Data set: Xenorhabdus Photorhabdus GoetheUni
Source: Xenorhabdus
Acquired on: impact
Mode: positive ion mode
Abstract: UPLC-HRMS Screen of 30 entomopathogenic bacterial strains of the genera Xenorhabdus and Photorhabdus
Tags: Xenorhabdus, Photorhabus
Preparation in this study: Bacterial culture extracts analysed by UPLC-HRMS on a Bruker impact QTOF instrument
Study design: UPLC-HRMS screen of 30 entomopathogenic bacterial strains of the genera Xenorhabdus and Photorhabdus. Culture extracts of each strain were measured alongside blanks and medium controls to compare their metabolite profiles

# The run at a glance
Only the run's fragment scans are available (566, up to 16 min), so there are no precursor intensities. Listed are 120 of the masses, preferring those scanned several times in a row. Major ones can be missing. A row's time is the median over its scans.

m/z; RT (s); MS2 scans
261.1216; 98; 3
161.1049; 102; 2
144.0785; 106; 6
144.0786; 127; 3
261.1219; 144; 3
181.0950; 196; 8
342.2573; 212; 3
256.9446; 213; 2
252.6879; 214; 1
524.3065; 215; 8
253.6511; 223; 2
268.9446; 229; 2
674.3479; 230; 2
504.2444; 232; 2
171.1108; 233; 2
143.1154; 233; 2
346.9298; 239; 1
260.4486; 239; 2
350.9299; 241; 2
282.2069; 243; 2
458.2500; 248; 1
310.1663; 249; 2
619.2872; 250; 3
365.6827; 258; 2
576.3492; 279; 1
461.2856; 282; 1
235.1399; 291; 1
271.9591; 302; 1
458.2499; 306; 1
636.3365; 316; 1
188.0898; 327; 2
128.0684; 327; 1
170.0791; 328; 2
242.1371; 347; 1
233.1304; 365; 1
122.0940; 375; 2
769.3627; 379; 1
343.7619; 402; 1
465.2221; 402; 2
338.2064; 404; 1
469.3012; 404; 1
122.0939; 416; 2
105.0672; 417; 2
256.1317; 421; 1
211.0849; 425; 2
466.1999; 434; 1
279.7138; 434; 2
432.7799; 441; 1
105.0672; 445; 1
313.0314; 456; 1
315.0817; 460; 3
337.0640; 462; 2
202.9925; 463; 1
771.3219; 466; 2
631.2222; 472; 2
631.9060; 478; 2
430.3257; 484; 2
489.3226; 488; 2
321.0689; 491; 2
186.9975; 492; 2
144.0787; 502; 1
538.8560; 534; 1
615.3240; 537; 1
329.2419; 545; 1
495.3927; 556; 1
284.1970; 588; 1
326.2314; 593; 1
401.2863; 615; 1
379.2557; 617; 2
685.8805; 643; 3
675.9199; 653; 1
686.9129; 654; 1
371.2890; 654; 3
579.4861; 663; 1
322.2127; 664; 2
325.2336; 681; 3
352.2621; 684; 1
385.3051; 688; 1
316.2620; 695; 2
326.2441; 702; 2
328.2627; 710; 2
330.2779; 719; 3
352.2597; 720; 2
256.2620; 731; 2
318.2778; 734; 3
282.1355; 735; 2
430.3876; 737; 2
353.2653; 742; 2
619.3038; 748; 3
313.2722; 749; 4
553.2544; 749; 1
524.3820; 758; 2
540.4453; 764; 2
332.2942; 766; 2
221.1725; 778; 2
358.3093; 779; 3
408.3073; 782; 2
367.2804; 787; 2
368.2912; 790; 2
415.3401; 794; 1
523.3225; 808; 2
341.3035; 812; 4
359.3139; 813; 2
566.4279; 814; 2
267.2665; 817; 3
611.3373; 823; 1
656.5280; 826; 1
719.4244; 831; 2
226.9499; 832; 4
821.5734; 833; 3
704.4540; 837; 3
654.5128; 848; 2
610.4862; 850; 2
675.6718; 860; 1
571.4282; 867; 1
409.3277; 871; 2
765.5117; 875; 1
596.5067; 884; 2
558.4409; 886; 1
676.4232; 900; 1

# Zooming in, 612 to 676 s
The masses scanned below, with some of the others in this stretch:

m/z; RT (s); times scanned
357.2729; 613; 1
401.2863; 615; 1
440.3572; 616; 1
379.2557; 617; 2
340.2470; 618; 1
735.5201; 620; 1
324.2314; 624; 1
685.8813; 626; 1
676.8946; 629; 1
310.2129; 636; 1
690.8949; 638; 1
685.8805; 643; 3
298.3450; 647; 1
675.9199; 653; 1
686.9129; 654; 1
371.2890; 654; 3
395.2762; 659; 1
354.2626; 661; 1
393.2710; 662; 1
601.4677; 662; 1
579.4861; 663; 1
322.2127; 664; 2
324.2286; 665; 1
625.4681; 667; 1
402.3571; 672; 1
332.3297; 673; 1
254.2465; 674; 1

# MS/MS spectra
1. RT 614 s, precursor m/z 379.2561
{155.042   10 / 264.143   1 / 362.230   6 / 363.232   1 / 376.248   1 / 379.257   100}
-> Likely formula C19H36N2O4 ([M+Na]+, ion C19H36N2NaO4+). Estimated probability 0.85. Class: Carboxylic acids and derivatives. This scan alone may not settle the call.
Candidates for C19H36N2O4 [M+Na]+, with the chance of each: 4-amino-4-oxo-2-(pentadecanoylamino)butanoic acid, CCCCCCCCCCCCCCC(=O)NC(CC(N)=O)C(=O)O (in silico) (0.08); something else (0.92)
Peak formulas, by exact mass: m/z 379.257 C19H36N2NaO4+ precursor; m/z 362.230 C19H33NNaO4+ (NH3 lost)

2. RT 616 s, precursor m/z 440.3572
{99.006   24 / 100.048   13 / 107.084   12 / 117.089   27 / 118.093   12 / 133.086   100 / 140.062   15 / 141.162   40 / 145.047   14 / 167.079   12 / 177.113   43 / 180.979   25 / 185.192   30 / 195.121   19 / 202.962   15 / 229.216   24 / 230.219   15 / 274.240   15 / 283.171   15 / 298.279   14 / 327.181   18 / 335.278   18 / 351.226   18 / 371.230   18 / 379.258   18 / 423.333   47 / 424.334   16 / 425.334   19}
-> Ion formula probably C22H50NO7+.

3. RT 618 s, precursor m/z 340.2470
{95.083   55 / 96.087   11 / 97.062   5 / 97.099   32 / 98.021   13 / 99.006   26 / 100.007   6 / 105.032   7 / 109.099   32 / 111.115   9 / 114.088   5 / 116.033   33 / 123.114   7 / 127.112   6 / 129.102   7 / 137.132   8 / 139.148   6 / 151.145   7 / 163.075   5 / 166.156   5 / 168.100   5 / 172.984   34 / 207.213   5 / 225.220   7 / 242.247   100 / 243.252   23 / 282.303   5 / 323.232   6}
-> Composition C19H34NO4+; not identified further. Estimated probability 1.00.
Peak formulas, by exact mass: m/z 242.247 C15H32NO+ (C4H2O3 lost); m/z 225.220 C15H29O+; m/z 168.100 C9H14NO2+; m/z 166.156 C11H20N+; m/z 163.075 C10H11O2+; m/z 151.145 C11H19+; m/z 139.148 C10H19+; m/z 137.132 C10H17+; m/z 127.112 C8H15O+; m/z 123.114 C9H15+; m/z 116.033 C4H6NO3+; m/z 114.088 C6H12NO+; m/z 111.115 C8H15+; m/z 109.099 C8H13+; m/z 105.032 C7H5O+; m/z 99.006 C4H3O3+; m/z 98.021 C4H4NO2+; m/z 97.099 C7H13+; m/z 95.083 C7H11+

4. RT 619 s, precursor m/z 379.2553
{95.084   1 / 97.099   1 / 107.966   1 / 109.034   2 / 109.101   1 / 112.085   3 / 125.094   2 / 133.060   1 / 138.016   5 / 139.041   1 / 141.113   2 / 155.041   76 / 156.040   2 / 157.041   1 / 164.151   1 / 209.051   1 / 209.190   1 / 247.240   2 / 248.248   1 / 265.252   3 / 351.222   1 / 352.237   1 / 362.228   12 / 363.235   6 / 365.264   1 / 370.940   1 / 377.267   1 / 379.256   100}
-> Composition C19H36N2NaO4+; not identified further. Estimated probability 1.00. Class: Carboxylic acids and derivatives.
Peak formulas, by exact mass: m/z 379.256 C19H36N2NaO4+ precursor; m/z 362.228 C19H33NNaO4+ (NH3 lost); m/z 265.252 C18H33O+; m/z 155.041 C4H8N2NaO3+

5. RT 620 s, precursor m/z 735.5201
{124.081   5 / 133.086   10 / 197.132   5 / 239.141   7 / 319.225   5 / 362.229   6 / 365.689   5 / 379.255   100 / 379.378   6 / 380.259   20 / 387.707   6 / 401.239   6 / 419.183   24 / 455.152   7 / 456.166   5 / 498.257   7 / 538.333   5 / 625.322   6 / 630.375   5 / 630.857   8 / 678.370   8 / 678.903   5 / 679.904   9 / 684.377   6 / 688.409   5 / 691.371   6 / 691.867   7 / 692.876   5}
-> Comes out with scan 1, and together they fit one molecule, C19H36N2O4, as [M+Na]+ there and [2M+Na]+ here. That would make the ion C38H72N4NaO8+.
Peak formulas, by exact mass: m/z 197.132 C15H17+

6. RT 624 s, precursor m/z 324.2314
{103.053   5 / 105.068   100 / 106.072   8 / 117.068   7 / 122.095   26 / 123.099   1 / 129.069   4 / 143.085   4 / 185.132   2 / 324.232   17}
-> Composition C22H30NO+; not identified further. Estimated probability 0.99.
Peak formulas, by exact mass: m/z 324.232 C22H30NO+ precursor; m/z 122.095 C8H12N+; m/z 117.068 C9H9+; m/z 105.068 C8H9+; m/z 103.053 C8H7+

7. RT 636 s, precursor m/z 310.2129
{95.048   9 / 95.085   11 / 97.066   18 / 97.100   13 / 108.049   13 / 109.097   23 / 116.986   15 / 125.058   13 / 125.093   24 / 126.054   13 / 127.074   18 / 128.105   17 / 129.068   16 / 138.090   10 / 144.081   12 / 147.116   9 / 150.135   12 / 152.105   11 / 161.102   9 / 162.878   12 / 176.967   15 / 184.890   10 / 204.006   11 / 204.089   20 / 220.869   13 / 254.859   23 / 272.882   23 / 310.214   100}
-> Composition C19H29NNaO+; not identified further. This ion alone may not settle the call.

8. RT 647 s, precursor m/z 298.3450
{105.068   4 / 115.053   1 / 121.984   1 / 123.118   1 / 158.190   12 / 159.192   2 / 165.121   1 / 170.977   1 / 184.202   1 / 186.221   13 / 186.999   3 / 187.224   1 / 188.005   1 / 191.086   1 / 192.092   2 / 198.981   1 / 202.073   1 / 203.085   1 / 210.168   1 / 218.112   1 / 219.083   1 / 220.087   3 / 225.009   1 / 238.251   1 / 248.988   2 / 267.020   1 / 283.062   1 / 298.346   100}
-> Ion formula probably C20H44N+. Estimated probability 0.88. Class: Organonitrogen compounds.
Peak formulas, by exact mass: m/z 298.346 C20H44N+ precursor; m/z 186.221 C12H28N+; m/z 184.202 C12H26N+; m/z 158.190 C10H24N+

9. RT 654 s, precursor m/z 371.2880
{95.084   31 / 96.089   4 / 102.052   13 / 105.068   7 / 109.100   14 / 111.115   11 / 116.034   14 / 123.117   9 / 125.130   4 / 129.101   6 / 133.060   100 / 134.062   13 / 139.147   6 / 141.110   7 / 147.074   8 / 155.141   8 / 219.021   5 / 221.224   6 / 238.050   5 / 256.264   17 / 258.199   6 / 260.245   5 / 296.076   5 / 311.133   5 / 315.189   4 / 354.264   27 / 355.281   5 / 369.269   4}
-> [M+H]+ of C20H38N2O4; a weak lead is 4-amino-2-(hexadecanoylamino)-4-oxobutanoic acid, CCCCCCCCCCCCCCCC(=O)NC(CC(N)=O)C(=O)O or something close to it. Estimated probability 0.55.
Peak formulas, by exact mass: m/z 354.264 C20H36NO4+ (NH3 lost); m/z 256.264 C16H34NO+; m/z 221.224 C16H29+; m/z 155.141 C10H19O+; m/z 147.074 C5H11N2O3+; m/z 139.147 C10H19+; m/z 133.060 C4H9N2O3+; m/z 129.101 C6H13N2O+; m/z 125.130 C9H17+; m/z 123.117 C9H15+; m/z 116.034 C4H6NO3+; m/z 111.115 C8H15+; m/z 109.100 C8H13+; m/z 105.068 C8H9+; m/z 102.052 C4H8NO2+; m/z 95.084 C7H11+

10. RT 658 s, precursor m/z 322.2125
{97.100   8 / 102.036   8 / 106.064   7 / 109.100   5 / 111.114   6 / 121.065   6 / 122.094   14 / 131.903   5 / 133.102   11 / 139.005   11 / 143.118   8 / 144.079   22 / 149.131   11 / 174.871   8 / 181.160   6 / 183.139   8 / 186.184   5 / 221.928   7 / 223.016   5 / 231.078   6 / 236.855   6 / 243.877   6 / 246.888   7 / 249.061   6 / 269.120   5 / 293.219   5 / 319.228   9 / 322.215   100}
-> Ion formula probably C20H29NNaO+. This ion alone may not settle the call.

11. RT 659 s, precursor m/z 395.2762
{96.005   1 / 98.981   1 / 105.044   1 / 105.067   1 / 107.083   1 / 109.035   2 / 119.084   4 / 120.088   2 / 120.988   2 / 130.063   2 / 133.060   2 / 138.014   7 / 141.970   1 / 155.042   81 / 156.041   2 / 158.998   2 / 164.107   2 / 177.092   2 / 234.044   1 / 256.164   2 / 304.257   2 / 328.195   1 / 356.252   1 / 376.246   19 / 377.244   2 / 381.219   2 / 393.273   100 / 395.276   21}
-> [M+Na]+ of C20H38N2O4; a weak lead is 4-amino-2-(hexadecanoylamino)-4-oxobutanoic acid, CCCCCCCCCCCCCCCC(=O)NC(CC(N)=O)C(=O)O or something close to it. What was isolated is the M+2 isotope of that ion. Estimated probability 0.56.

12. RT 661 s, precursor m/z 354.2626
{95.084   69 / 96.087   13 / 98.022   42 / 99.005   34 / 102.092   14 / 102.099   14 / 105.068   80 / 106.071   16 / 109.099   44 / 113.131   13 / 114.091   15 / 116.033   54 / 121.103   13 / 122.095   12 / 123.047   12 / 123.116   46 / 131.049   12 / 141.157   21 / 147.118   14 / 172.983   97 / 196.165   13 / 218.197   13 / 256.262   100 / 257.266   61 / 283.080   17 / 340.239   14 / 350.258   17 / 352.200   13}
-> Ion formula probably C20H36NO4+. Estimated probability 0.80.
Peak formulas, by exact mass: m/z 256.262 C16H34NO+ (C4H2O3 lost); m/z 131.049 C9H7O+; m/z 123.116 C9H15+; m/z 113.131 C8H17+; m/z 109.099 C8H13+; m/z 105.068 C8H9+; m/z 99.005 C4H3O3+; m/z 95.084 C7H11+

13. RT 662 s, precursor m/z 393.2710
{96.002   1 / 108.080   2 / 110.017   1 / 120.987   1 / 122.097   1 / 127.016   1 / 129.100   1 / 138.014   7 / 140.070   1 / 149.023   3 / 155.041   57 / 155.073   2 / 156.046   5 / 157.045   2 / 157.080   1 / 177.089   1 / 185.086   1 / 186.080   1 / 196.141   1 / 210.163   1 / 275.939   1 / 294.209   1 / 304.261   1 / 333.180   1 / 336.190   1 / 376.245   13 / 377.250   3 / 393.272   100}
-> [M+Na]+ of C20H38N2O4; probably 4-amino-2-(hexadecanoylamino)-4-oxobutanoic acid, CCCCCCCCCCCCCCCC(=O)NC(CC(N)=O)C(=O)O or a near isomer. Estimated probability 0.83. Class: Carboxylic acids and derivatives.
Peak formulas, by exact mass: m/z 393.272 C20H38N2NaO4+ precursor; m/z 376.245 C20H35NNaO4+ (NH3 lost); m/z 155.041 C4H8N2NaO3+; m/z 149.023 C8H5O3+; m/z 138.014 C4H5NNaO3+

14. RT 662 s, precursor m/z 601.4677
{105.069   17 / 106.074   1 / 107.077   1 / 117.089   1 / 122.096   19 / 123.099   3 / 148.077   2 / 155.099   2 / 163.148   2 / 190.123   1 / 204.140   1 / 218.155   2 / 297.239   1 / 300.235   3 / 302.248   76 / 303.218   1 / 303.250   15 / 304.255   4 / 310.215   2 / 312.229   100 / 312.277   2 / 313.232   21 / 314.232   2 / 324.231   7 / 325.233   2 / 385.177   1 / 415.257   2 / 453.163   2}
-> Likely formula C19H31NO ([2M+Na]+, ion C38H62N2NaO2+). Estimated probability 0.85. Class: Fatty Acyls. This ion alone may not settle the call.
Peak formulas, by exact mass: m/z 324.231 C22H30NO+; m/z 302.248 C20H32NO+; m/z 122.096 C8H12N+; m/z 105.069 C8H9+

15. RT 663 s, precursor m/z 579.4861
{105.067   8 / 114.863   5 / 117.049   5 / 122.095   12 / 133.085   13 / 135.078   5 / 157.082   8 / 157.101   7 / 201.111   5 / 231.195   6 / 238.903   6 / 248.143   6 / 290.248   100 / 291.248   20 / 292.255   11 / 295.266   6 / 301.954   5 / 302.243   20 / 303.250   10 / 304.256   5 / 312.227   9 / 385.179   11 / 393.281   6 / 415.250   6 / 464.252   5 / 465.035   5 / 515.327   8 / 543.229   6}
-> Appears at about the same time as scan 14, and the two masses fit one molecule, C19H31NO, as [2M+Na]+ there and [2M+H]+ here. That would make the ion C38H63N2O2+.
Peak formulas, by exact mass: m/z 312.227 C21H30NO+; m/z 302.243 C20H32NO+; m/z 290.248 C19H32NO+; m/z 248.143 C18H18N+; m/z 157.101 C12H13+; m/z 135.078 C9H11O+; m/z 122.095 C8H12N+; m/z 105.067 C8H9+

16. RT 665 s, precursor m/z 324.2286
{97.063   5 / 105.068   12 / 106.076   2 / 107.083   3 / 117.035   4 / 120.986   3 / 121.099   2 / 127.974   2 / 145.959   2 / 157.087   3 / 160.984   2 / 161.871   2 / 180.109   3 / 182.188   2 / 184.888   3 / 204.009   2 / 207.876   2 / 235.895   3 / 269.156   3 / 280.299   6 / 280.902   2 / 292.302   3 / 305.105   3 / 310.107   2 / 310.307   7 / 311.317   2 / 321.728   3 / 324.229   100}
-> Composition C20H31NNaO+; not identified further. This ion alone may not settle the call.

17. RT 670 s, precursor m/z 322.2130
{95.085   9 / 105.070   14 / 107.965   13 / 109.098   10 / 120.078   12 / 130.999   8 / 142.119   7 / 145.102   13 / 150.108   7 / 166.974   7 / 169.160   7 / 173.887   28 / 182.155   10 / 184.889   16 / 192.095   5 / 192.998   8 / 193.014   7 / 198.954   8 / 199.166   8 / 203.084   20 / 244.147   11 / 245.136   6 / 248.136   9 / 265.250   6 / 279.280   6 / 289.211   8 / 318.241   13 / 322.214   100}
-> Ion formula probably C20H29NNaO+. This ion alone may not settle the call.

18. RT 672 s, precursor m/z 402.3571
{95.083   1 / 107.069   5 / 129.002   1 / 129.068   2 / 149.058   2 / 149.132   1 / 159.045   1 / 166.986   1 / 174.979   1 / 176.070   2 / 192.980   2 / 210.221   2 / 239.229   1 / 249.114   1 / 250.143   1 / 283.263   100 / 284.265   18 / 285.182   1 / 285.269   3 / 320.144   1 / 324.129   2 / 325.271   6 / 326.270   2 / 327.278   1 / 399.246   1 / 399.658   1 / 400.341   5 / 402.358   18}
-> [M]+ of C23H48NO4; a weak lead is 2-hexadecanoyloxyethyl-bis(2-hydroxyethyl)-methylazanium, CCCCCCCCCCCCCCCC(=O)OCC[N+](C)(CCO)CCO or something close to it. Estimated probability 0.66.
Peak formulas, by exact mass: m/z 402.358 C23H48NO4+ precursor; m/z 325.271 C20H37O3+; m/z 283.263 C18H35O2+; m/z 107.069 C4H11O3+

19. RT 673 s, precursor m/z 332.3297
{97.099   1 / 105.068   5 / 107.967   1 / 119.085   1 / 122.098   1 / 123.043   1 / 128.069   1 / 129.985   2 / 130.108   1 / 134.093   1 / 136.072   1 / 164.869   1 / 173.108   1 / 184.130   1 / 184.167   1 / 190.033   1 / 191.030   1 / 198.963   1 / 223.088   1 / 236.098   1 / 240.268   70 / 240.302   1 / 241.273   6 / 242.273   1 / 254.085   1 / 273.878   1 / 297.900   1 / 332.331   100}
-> [M]+ of C23H42N; probably Benzyl-dimethyl-tetradecylammonium, CCCCCCCCCCCCCC[N+](C)(C)Cc1ccccc1 or a near isomer. Estimated probability 0.89. Class: Benzene and substituted derivatives.
Peak formulas, by exact mass: m/z 332.331 C23H42N+ precursor; m/z 240.268 C16H34N+ (C7H8 lost); m/z 105.068 C8H9+

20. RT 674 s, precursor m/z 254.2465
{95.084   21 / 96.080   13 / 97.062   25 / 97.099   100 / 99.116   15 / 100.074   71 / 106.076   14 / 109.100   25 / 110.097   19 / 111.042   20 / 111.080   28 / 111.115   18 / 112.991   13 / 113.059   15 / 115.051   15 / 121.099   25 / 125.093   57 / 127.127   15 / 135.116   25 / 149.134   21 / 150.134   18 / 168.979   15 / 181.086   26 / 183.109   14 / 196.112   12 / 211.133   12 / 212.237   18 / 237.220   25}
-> Ion formula probably C16H32NO+. Estimated probability 0.77.
Peak formulas, by exact mass: m/z 237.220 C16H29O+ (NH3 lost); m/z 212.237 C14H30N+ (C2H2O lost); m/z 135.116 C10H15+; m/z 125.093 C8H13O+; m/z 121.099 C9H13+; m/z 111.115 C8H15+; m/z 111.080 C7H11O+; m/z 110.097 C7H12N+; m/z 109.100 C8H13+; m/z 100.074 C5H10NO+; m/z 99.116 C7H15+; m/z 97.099 C7H13+; m/z 96.080 C6H10N+; m/z 95.084 C7H11+

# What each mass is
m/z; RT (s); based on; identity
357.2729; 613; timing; probably [M+H]+ of the molecule that gives 379.2557 (C19H36N2O4)
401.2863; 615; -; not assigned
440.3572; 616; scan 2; tentatively C22H50NO7+
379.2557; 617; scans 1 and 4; probably C19H36N2O4 [M+Na]+
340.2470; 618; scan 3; C19H34NO4+
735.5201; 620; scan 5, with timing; probably [2M+Na]+ of the molecule that gives 379.2557 (C19H36N2O4)
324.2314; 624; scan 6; C22H30NO+
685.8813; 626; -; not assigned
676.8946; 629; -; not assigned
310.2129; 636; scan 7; probably C19H29NNaO+
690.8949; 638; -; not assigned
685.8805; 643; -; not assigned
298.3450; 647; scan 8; tentatively C20H44N+
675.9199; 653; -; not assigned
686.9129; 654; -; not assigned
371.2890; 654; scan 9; tentatively 4-amino-2-(hexadecanoylamino)-4-oxobutanoic acid or an isomer, C20H38N2O4 [M+H]+
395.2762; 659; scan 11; perhaps an isotope peak of C20H38N2NaO4+
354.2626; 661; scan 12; tentatively C20H36NO4+
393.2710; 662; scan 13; likely 4-amino-2-(hexadecanoylamino)-4-oxobutanoic acid or an isomer, C20H38N2O4 [M+Na]+
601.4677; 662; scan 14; probably C19H31NO [2M+Na]+
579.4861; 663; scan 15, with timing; probably [2M+H]+ of the molecule that gives 601.4677 (C19H31NO)
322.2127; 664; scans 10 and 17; tentatively C20H29NNaO+
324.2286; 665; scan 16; probably C20H31NNaO+
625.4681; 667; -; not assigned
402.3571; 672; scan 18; tentatively 2-hexadecanoyloxyethyl-bis(2-hydroxyethyl)-methylazanium or an isomer, C23H48NO4 [M]+, usually a lab contaminant
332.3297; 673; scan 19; likely Benzyl-dimethyl-tetradecylammonium or an isomer, C23H42N [M]+, usually a lab contaminant
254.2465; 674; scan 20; tentatively C16H32NO+

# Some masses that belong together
- At 617 s, 3 masses probably come from one molecule, C19H36N2O4: 379.2557 [M+Na]+, 357.2729 [M+H]+ and 735.5201 [2M+Na]+.
- At 662 s, 2 masses probably come from one molecule, C19H31NO: 601.4677 [2M+Na]+ and 579.4861 [2M+H]+.